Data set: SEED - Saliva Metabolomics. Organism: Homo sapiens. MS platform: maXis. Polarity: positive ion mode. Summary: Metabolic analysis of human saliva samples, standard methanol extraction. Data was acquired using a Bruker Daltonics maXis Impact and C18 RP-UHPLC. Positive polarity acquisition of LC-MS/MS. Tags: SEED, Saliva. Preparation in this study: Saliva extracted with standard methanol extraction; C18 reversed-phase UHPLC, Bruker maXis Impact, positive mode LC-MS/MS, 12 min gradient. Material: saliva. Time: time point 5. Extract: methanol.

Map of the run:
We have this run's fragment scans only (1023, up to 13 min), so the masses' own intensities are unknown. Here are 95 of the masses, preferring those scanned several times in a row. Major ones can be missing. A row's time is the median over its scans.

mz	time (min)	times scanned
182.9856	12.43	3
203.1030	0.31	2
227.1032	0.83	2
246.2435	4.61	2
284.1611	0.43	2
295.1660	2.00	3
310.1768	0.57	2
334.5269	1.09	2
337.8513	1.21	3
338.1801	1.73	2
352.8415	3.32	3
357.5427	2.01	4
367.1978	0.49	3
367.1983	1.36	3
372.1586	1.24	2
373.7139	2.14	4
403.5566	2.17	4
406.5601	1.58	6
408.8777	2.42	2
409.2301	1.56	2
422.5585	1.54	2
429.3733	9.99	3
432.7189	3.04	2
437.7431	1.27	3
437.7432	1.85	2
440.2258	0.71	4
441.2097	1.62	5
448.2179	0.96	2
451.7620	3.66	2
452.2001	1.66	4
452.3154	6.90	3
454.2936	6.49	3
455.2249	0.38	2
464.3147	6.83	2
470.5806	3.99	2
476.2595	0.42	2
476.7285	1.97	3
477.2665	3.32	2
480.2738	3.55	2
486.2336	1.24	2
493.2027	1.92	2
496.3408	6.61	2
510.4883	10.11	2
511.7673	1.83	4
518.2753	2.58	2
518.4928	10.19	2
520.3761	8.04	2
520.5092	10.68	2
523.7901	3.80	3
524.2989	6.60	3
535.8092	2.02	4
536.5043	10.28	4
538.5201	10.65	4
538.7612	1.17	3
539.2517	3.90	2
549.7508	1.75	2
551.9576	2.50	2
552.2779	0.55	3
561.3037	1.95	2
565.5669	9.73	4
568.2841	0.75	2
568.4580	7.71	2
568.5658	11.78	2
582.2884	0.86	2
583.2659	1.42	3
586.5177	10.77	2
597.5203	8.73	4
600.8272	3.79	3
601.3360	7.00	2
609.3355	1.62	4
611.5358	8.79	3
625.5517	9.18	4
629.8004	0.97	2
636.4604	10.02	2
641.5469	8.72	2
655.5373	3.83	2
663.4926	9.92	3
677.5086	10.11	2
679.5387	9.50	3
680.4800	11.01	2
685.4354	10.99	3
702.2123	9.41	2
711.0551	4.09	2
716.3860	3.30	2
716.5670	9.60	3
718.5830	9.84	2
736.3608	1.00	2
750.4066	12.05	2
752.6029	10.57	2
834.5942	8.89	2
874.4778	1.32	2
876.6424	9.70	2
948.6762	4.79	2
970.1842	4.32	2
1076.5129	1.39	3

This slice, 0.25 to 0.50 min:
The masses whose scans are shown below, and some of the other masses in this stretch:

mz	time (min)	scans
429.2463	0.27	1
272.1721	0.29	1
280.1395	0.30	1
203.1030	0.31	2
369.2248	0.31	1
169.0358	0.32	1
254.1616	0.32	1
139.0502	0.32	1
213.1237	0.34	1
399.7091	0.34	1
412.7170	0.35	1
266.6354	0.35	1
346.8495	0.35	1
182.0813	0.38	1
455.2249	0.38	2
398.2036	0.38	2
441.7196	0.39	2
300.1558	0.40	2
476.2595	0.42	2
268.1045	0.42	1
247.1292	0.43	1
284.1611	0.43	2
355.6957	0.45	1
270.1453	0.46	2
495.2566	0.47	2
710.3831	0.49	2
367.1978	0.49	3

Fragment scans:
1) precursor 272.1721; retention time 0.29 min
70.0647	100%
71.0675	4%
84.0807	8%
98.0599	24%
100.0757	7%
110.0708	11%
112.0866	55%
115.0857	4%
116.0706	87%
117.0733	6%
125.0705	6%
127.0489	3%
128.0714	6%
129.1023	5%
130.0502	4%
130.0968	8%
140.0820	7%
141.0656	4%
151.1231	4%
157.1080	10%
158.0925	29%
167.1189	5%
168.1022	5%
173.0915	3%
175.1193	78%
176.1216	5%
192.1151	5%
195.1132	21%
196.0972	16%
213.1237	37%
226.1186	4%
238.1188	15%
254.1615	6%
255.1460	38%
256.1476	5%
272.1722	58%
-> Ion formula C11H22N5O3+; adduct and structure open. Estimated probability 1.00.
Peaks:
- 272.1722 precursor
- 255.1460 C11H19N4O3+ (NH3 lost)
- 254.1615 C11H20N5O2+ (H2O lost)
- 226.1186 C10H16N3O3+ (CH6N2 lost)
- 213.1237 C10H17N2O3+ (CH5N3 lost)
- 195.1132 C10H15N2O2+ (CH7N3O lost)
- 175.1193 C6H15N4O2+ (C5H7NO lost)
- 168.1022 C9H14NO2+ (C2H8N4O lost)
- 167.1189 C9H15N2O+ (C2H7N3O2 lost)
- 158.0925 C6H12N3O2+ (C5H10N2O lost)
- 157.1080 C6H13N4O+ (C5H9NO2 lost)
- 140.0820 C6H10N3O+ (C5H12N2O2 lost)
- 130.0968 C5H12N3O+ (C6H10N2O2 lost)
- 130.0502 C5H8NO3+ (C6H14N4 lost)
- 129.1023 C6H13N2O+ (C5H9N3O2 lost)
- 128.0714 C6H10NO2+ (C5H12N4O lost)
- 125.0705 C6H9N2O+ (C5H13N3O2 lost)
- 116.0706 C5H10NO2+ (C6H12N4O lost)
- 112.0866 C5H10N3+ (C6H12N2O3 lost)
- 110.0708 C5H8N3+ (C6H14N2O3 lost)
- 100.0757 C5H10NO+ (C6H12N4O2 lost)
- 98.0599 C5H8NO+ (C6H14N4O2 lost)
- 84.0807 C5H10N+ (C6H12N4O3 lost)
- 70.0647 C4H8N+

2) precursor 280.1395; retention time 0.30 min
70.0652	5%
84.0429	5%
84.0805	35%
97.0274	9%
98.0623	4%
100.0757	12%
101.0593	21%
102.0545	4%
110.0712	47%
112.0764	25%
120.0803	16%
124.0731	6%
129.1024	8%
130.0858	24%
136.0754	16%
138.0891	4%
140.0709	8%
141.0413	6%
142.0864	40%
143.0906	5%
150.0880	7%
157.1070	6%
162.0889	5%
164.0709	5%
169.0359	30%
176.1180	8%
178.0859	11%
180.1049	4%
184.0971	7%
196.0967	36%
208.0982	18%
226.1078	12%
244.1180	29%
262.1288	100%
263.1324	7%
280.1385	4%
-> Likely formula C11H21NO7 ([M+H]+, ion C11H22NO7+). Estimated probability 0.97.
Possible structures for C11H21NO7 [M+H]+ (probability):
- O=C(O)CCCCNCC(=O)C(O)C(O)C(O)CO, p=17%
- O=CC(NCCCCC(=O)O)C(O)C(O)C(O)CO, p=5%
- O=C(O)CCCCNCC1(O)OC(CO)C(O)C1O (in silico), p=3%
- other, p=75%
Peaks:
- 280.1385 precursor
- 262.1288 C11H20NO6+ (H2O lost)
- 244.1180 C11H18NO5+ (2 H2O lost)
- 226.1078 C11H16NO4+ (3 H2O lost)
- 196.0967 C10H14NO3+
- 184.0971 C9H14NO3+
- 178.0859 C10H12NO2+
- 164.0709 C9H10NO2+
- 142.0864 C7H12NO2+ (C4H10O5 lost)
- 140.0709 C7H10NO2+
- 136.0754 C8H10NO+
- 130.0858 C6H12NO2+ (C5H10O5 lost)
- 120.0803 C8H10N+
- 112.0764 C6H10NO+ (C5H12O6 lost)
- 102.0545 C4H8NO2+ (C7H14O5 lost)
- 101.0593 C5H9O2+ (C6H13NO5 lost)
- 100.0757 C5H10NO+ (C6H12O6 lost)
- 84.0805 C5H10N+ (C6H12O7 lost)
- 70.0652 C4H8N+

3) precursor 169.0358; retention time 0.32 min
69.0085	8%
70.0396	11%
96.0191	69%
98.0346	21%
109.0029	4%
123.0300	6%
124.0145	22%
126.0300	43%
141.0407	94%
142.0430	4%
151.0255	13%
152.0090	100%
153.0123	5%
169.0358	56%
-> C5H4N4O3, seen as [M+H]+. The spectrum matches Uric acid, O=c1[nH]c(=O)c2[nH]c(=O)[nH]c2[nH]1 (MSI level 2).
Peaks:
- 169.0358 precursor
- 151.0255 C5H3N4O2+ (H2O lost)
- 141.0407 C4H5N4O2+ (CO lost)
- 126.0300 C4H4N3O2+ (HNCO lost)
- 124.0145 C4H2N3O2+ (CH3NO lost)
- 123.0300 C4H3N4O+ (CH2O2 lost)
- 98.0346 C3H4N3O+ (C2HNO2 lost)
- 96.0191 C3H2N3O+ (C2H3NO2 lost)
- 69.0085 C2HN2O+ (C3H4N2O2 lost)

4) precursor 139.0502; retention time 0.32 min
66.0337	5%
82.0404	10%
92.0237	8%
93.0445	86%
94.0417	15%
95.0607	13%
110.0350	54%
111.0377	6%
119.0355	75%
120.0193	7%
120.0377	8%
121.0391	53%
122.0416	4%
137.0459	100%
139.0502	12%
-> Likely Urocanic acid, O=C(O)C=Cc1cnc[nH]1 (C6H6N2O2, [M+H]+).

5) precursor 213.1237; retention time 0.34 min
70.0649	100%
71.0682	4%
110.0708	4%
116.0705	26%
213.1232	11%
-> [M+H]+ of C10H16N2O3; probably Pro-Pro, O=C(O)C1CCCN1C(=O)C1CCCN1 or a near isomer. Estimated probability 0.74. Likely class: Carboxylic acids and derivatives.
Peaks:
- 213.1232 precursor
- 116.0705 C5H10NO2+ (C5H7NO lost)
- 70.0649 C4H8N+ (C6H9NO3 lost)

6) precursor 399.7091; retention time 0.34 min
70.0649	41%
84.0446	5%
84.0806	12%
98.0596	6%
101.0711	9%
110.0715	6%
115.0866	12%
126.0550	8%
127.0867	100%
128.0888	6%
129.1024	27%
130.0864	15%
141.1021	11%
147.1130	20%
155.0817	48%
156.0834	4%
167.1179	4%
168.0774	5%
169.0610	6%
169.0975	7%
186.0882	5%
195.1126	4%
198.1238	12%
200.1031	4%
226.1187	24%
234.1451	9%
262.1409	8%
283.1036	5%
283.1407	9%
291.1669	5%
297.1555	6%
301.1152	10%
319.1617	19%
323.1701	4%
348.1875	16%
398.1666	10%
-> Fragments with one fitting formula: 169.0975 C8H13N2O2+, 169.0610 C7H9N2O3+, 155.0817 C7H11N2O2+, 147.1130 C6H15N2O2+, 130.0864 C6H12NO2+, 129.1024 C6H13N2O+, 127.0867 C6H11N2O+, 126.0550 C6H8NO2+, 115.0866 C5H11N2O+, 110.0715 C5H8N3+, 101.0711 C4H9N2O+, 84.0806 C5H10N+, 84.0446 C4H6NO+, 70.0649 C4H8N+. Often a marker: 70.0649 (proline immonium); isomers are possible.

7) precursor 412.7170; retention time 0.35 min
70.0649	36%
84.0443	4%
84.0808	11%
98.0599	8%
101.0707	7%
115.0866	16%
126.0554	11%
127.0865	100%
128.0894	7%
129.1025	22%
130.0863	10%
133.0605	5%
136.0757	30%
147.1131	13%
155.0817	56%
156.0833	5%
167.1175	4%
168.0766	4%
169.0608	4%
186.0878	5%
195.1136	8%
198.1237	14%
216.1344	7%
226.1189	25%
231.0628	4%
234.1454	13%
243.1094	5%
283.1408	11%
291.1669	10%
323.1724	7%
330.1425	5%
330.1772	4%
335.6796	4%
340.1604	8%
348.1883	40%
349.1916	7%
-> Fragments with one fitting formula: 155.0817 C7H11N2O2+, 147.1131 C6H15N2O2+, 136.0757 C8H10NO+, 130.0863 C6H12NO2+, 129.1025 C6H13N2O+, 127.0865 C6H11N2O+, 126.0554 C6H8NO2+, 115.0866 C5H11N2O+, 101.0707 C4H9N2O+, 84.0808 C5H10N+, 70.0649 C4H8N+. Often a marker: 136.0757 (tyrosine immonium), 70.0649 (proline immonium); isomers are possible.

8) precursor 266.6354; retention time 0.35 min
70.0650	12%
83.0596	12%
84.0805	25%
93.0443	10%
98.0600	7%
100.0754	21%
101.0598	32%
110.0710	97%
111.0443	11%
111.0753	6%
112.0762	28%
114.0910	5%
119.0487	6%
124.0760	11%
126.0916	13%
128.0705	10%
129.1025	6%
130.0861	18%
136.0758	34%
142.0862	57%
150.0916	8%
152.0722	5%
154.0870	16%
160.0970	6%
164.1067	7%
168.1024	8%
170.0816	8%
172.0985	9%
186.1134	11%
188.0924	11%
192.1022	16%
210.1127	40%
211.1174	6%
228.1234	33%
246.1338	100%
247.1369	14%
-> No annotation.

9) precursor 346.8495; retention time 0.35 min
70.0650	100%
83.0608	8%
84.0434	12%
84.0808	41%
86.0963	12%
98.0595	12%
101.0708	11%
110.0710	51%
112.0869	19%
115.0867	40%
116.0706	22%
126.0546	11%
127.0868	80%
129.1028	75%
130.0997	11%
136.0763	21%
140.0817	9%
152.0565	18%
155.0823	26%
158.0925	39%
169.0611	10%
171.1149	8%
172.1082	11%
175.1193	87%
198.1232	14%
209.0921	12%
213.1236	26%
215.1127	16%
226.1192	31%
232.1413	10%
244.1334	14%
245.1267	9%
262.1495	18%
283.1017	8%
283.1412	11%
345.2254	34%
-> Fragments with one fitting formula: 140.0817 C6H10N3O+, 136.0763 C8H10NO+, 129.1028 C6H13N2O+, 127.0868 C6H11N2O+, 116.0706 C5H10NO2+, 115.0867 C5H11N2O+, 112.0869 C5H10N3+, 110.0710 C5H8N3+, 101.0708 C4H9N2O+, 86.0963 C5H12N+, 84.0808 C5H10N+, 83.0608 C4H7N2+, 70.0650 C4H8N+. Often a marker: 136.0763 (tyrosine immonium), 110.0710 (histidine immonium), 84.0808 (lysine or pipecolate immonium); isomers are possible.

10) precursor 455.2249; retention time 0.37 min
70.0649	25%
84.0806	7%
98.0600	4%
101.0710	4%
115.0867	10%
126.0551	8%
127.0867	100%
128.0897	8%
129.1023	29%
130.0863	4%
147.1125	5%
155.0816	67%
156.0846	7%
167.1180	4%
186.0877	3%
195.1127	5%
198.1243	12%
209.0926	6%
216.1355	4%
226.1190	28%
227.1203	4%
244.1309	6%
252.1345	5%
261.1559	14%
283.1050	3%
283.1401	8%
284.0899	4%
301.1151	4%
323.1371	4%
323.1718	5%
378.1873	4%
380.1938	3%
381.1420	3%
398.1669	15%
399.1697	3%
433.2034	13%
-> Best ion formula, uncertain: C19H31N6O7+. Estimated probability 0.69.
Peaks:
- 398.1669 C16H24N5O7+ (C3H7N lost)
- 323.1718 C15H23N4O4+ (C4H8N2O3 lost)
- 301.1151 C11H17N4O6+ (C8H14N2O lost)
- 283.1401 C12H19N4O4+ (C7H12N2O3 lost)
- 261.1559 C10H21N4O4+ (C9H10N2O3 lost)
- 252.1345 C12H18N3O3+
- 226.1190 C10H16N3O3+
- 209.0926 C10H13N2O3+
- 198.1243 C9H16N3O2+
- 195.1127 C10H15N2O2+
- 155.0816 C7H11N2O2+
- 147.1125 C6H15N2O2+
- 130.0863 C6H12NO2+
- 129.1023 C6H13N2O+
- 127.0867 C6H11N2O+
- 126.0551 C6H8NO2+
- 115.0867 C5H11N2O+
- 101.0710 C4H9N2O+
- 98.0600 C5H8NO+
- 84.0806 C5H10N+
- 70.0649 C4H8N+

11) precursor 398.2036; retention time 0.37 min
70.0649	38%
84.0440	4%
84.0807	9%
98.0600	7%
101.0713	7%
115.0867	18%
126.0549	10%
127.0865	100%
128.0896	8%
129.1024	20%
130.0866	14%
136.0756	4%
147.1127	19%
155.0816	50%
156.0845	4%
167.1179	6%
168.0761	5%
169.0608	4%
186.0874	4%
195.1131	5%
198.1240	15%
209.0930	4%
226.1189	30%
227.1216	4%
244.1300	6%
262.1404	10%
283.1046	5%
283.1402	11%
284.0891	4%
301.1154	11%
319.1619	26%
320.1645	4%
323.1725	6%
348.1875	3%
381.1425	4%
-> Likely formula C17H27N5O6 ([M+H]+, ion C17H28N5O6+). Estimated probability 0.95. Likely class: Polypeptides.
Possible structures for C17H27N5O6 [M+H]+ (probability):
- NCC(=O)N1CCCC1C(=O)N1CCCC1C(=O)NC(CCC(N)=O)C(=O)O (in silico), p=17%
- CC(NC(=O)C1CCCN1C(=O)CN)C(=O)NCC(=O)N1CCCC1C(=O)O, p=8%
- other, p=75%
Peaks:
- 323.1725 C15H23N4O4+ (C2H5NO2 lost)
- 319.1619 C12H23N4O6+ (C5H5N lost)
- 301.1154 C11H17N4O6+ (C6H11N lost)
- 284.0891 C11H14N3O6+ (C6H14N2 lost)
- 283.1402 C12H19N4O4+ (C5H9NO2 lost)
- 283.1046 C11H15N4O5+ (C6H13NO lost)
- 262.1404 C10H20N3O5+ (C7H8N2O lost)
- 244.1300 C10H18N3O4+ (C7H10N2O2 lost)
- 226.1189 C10H16N3O3+ (C7H12N2O3 lost)
- 198.1240 C9H16N3O2+
- 195.1131 C10H15N2O2+
- 186.0874 C7H12N3O3+
- 169.0608 C7H9N2O3+
- 168.0761 C7H10N3O2+
- 167.1179 C9H15N2O+
- 155.0816 C7H11N2O2+
- 147.1127 C6H15N2O2+
- 136.0756 C8H10NO+
- 130.0866 C6H12NO2+
- 129.1024 C6H13N2O+
- 127.0865 C6H11N2O+
- 126.0549 C6H8NO2+
- 115.0867 C5H11N2O+
- 101.0713 C4H9N2O+
- 98.0600 C5H8NO+
- 84.0807 C5H10N+
- 70.0649 C4H8N+

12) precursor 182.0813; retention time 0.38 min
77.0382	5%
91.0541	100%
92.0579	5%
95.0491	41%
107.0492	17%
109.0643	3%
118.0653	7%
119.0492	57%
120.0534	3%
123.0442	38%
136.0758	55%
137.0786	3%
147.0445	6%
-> Neutral formula C9H11NO3 ([M+H]+); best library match Tyrosine, SMILES NC(Cc1ccc(O)cc1)C(=O)O.
Peaks:
- 147.0445 C9H7O2+ (H2O + NH3 lost)
- 136.0758 C8H10NO+ tyrosine immonium
- 123.0442 C7H7O2+ (C2H5NO lost)
- 119.0492 C8H7O+ (CH5NO2 lost)
- 118.0653 C8H8N+ (CH2O2 + H2O lost)
- 109.0643 C7H9O+ (*Cc1ccc(O)cc1)
- 107.0492 C7H7O+ hydroxybenzyl
- 95.0491 C6H7O+ (*c1ccc(O)cc1)
- 91.0541 C7H7+ benzyl/tropylium
- 77.0382 C6H5+ phenyl

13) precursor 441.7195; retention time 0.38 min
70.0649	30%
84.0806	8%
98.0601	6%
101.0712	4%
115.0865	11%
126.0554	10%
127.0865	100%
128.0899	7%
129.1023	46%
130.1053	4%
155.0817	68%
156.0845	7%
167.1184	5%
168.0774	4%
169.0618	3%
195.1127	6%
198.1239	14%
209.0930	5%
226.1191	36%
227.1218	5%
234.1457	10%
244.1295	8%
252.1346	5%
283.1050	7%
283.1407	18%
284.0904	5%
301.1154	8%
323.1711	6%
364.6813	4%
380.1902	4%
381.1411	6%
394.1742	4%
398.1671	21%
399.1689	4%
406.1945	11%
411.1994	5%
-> Fragments with one fitting formula: 155.0817 C7H11N2O2+, 129.1023 C6H13N2O+, 127.0865 C6H11N2O+, 126.0554 C6H8NO2+, 115.0865 C5H11N2O+, 98.0601 C5H8NO+, 84.0806 C5H10N+, 70.0649 C4H8N+. Often a marker: 70.0649 (proline immonium); isomers are possible.

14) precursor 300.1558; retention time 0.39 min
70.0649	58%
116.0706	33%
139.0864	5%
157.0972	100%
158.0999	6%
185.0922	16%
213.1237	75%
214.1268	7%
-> [M+H]+ of C13H21N3O5; probably Ser-Pro-Pro, NC(CO)C(=O)N1CCCC1C(=O)N1CCCC1C(=O)O or a near isomer. Estimated probability 0.77.
Peaks:
- 213.1237 C10H17N2O3+ (C3H5NO2 lost)
- 185.0922 C8H13N2O3+ (C5H9NO2 lost)
- 157.0972 C7H13N2O2+ (C6H9NO3 lost)
- 139.0864 C7H11N2O+ (C6H11NO4 lost)
- 116.0706 C5H10NO2+ (C8H12N2O3 lost)
- 70.0649 C4H8N+

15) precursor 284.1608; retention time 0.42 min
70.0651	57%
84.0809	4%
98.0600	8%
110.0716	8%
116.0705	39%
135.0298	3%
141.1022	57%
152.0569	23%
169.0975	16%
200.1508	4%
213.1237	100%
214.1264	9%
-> [M+H]+ of C13H21N3O4; probably Ala-Pro-Pro, CC(N)C(=O)N1CCCC1C(=O)N1CCCC1C(=O)O or a near isomer. Estimated probability 0.75.
Peaks:
- 213.1237 C10H17N2O3+ (C3H5NO lost)
- 169.0975 C8H13N2O2+ (C5H9NO2 lost)
- 141.1022 C7H13N2O+ (C6H9NO3 lost)
- 116.0705 C5H10NO2+ (C8H12N2O2 lost)
- 110.0716 C5H8N3+ (C8H14O4 lost)
- 98.0600 C5H8NO+ (C8H14N2O3 lost)
- 70.0651 C4H8N+

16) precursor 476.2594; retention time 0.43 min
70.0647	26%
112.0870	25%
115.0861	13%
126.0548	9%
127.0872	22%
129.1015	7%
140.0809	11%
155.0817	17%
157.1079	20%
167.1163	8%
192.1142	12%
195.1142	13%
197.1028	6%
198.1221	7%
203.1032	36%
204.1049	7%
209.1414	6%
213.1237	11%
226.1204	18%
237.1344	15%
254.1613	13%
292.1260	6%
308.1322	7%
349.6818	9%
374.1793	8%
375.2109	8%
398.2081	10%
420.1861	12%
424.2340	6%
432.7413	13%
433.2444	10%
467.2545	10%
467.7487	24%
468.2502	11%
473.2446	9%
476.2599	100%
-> Fragments with one fitting formula: 157.1079 C6H13N4O+, 155.0817 C7H11N2O2+, 127.0872 C6H11N2O+, 115.0861 C5H11N2O+, 112.0870 C5H10N3+, 70.0647 C4H8N+. Often a marker: 70.0647 (proline immonium); isomers are possible.

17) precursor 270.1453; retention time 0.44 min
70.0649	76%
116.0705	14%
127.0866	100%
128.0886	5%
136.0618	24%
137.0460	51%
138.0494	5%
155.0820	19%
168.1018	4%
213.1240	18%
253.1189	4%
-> [M+H]+ of C12H19N3O4; probably Gly-Pro-Pro, NCC(=O)N1CCCC1C(=O)N1CCCC1C(=O)O or a near isomer. Estimated probability 0.72.
Peaks:
- 253.1189 C12H17N2O4+ (NH3 lost)
- 213.1240 C10H17N2O3+ (C2H3NO lost)
- 155.0820 C7H11N2O2+ (C5H9NO2 lost)
- 127.0866 C6H11N2O+ (C6H9NO3 lost)
- 116.0705 C5H10NO2+ (C7H10N2O2 lost)
- 70.0649 C4H8N+

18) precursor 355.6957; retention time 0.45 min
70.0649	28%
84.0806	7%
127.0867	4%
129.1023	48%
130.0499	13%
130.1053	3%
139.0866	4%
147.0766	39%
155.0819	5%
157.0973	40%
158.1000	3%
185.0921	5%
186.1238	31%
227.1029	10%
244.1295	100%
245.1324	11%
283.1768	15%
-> Fragments with one fitting formula: 155.0819 C7H11N2O2+, 147.0766 C5H11N2O3+, 130.0499 C5H8NO3+, 129.1023 C6H13N2O+, 84.0806 C5H10N+, 70.0649 C4H8N+. Often a marker: 70.0649 (proline immonium); isomers are possible.

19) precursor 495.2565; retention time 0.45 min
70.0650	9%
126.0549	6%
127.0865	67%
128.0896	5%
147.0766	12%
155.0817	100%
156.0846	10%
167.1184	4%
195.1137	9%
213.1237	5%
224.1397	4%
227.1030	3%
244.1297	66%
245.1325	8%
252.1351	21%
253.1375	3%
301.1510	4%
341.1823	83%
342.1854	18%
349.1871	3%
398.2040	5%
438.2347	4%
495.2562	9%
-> Likely formula C22H34N6O7 ([M+H]+, ion C22H35N6O7+). Estimated probability 1.00. Likely class: Polypeptides.
Possible structures for C22H34N6O7 [M+H]+ (probability):
- NCC(=O)N1CCCC1C(=O)N1CCCC1C(=O)N1CCCC1C(=O)NC(CCC(N)=O)C(=O)O (in silico), p=23%
- other, p=77%
Peaks:
- 495.2562 precursor
- 438.2347 C20H32N5O6+ (C2H3NO lost)
- 398.2040 C17H28N5O6+ (C5H7NO lost)
- 341.1823 C15H25N4O5+ (C7H10N2O2 lost)
- 252.1351 C12H18N3O3+
- 244.1297 C10H18N3O4+
- 213.1237 C10H17N2O3+
- 195.1137 C10H15N2O2+
- 155.0817 C7H11N2O2+
- 147.0766 C5H11N2O3+
- 127.0865 C6H11N2O+
- 126.0549 C6H8NO2+
- 70.0650 C4H8N+

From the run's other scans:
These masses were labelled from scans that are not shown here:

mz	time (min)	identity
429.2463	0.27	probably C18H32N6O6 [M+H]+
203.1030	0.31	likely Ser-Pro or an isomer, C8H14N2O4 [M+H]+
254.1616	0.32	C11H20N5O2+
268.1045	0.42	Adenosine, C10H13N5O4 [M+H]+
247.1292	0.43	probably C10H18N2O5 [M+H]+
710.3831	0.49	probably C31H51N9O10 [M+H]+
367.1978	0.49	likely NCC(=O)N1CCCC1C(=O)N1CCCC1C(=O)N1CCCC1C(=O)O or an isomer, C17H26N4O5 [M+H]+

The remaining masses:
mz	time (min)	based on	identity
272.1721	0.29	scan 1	C11H22N5O3+
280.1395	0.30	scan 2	probably C11H21NO7 [M+H]+
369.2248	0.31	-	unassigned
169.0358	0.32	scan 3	putatively Uric acid, C5H4N4O3 [M+H]+
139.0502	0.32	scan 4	likely Urocanic acid, C6H6N2O2 [M+H]+
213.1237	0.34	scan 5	likely Pro-Pro or an isomer, C10H16N2O3 [M+H]+
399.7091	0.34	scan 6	unassigned
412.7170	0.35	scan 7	unassigned
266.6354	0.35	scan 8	unassigned
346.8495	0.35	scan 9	unassigned
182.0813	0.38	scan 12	putatively Tyrosine, C9H11NO3 [M+H]+
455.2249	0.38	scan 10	tentatively C19H31N6O7+
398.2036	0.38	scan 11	probably C17H27N5O6 [M+H]+
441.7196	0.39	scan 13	unassigned
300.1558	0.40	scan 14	likely Ser-Pro-Pro or an isomer, C13H21N3O5 [M+H]+
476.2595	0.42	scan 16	unassigned
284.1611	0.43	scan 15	likely Ala-Pro-Pro or an isomer, C13H21N3O4 [M+H]+
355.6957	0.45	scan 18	unassigned
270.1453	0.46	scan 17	likely Gly-Pro-Pro or an isomer, C12H19N3O4 [M+H]+
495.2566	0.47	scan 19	probably C22H34N6O7 [M+H]+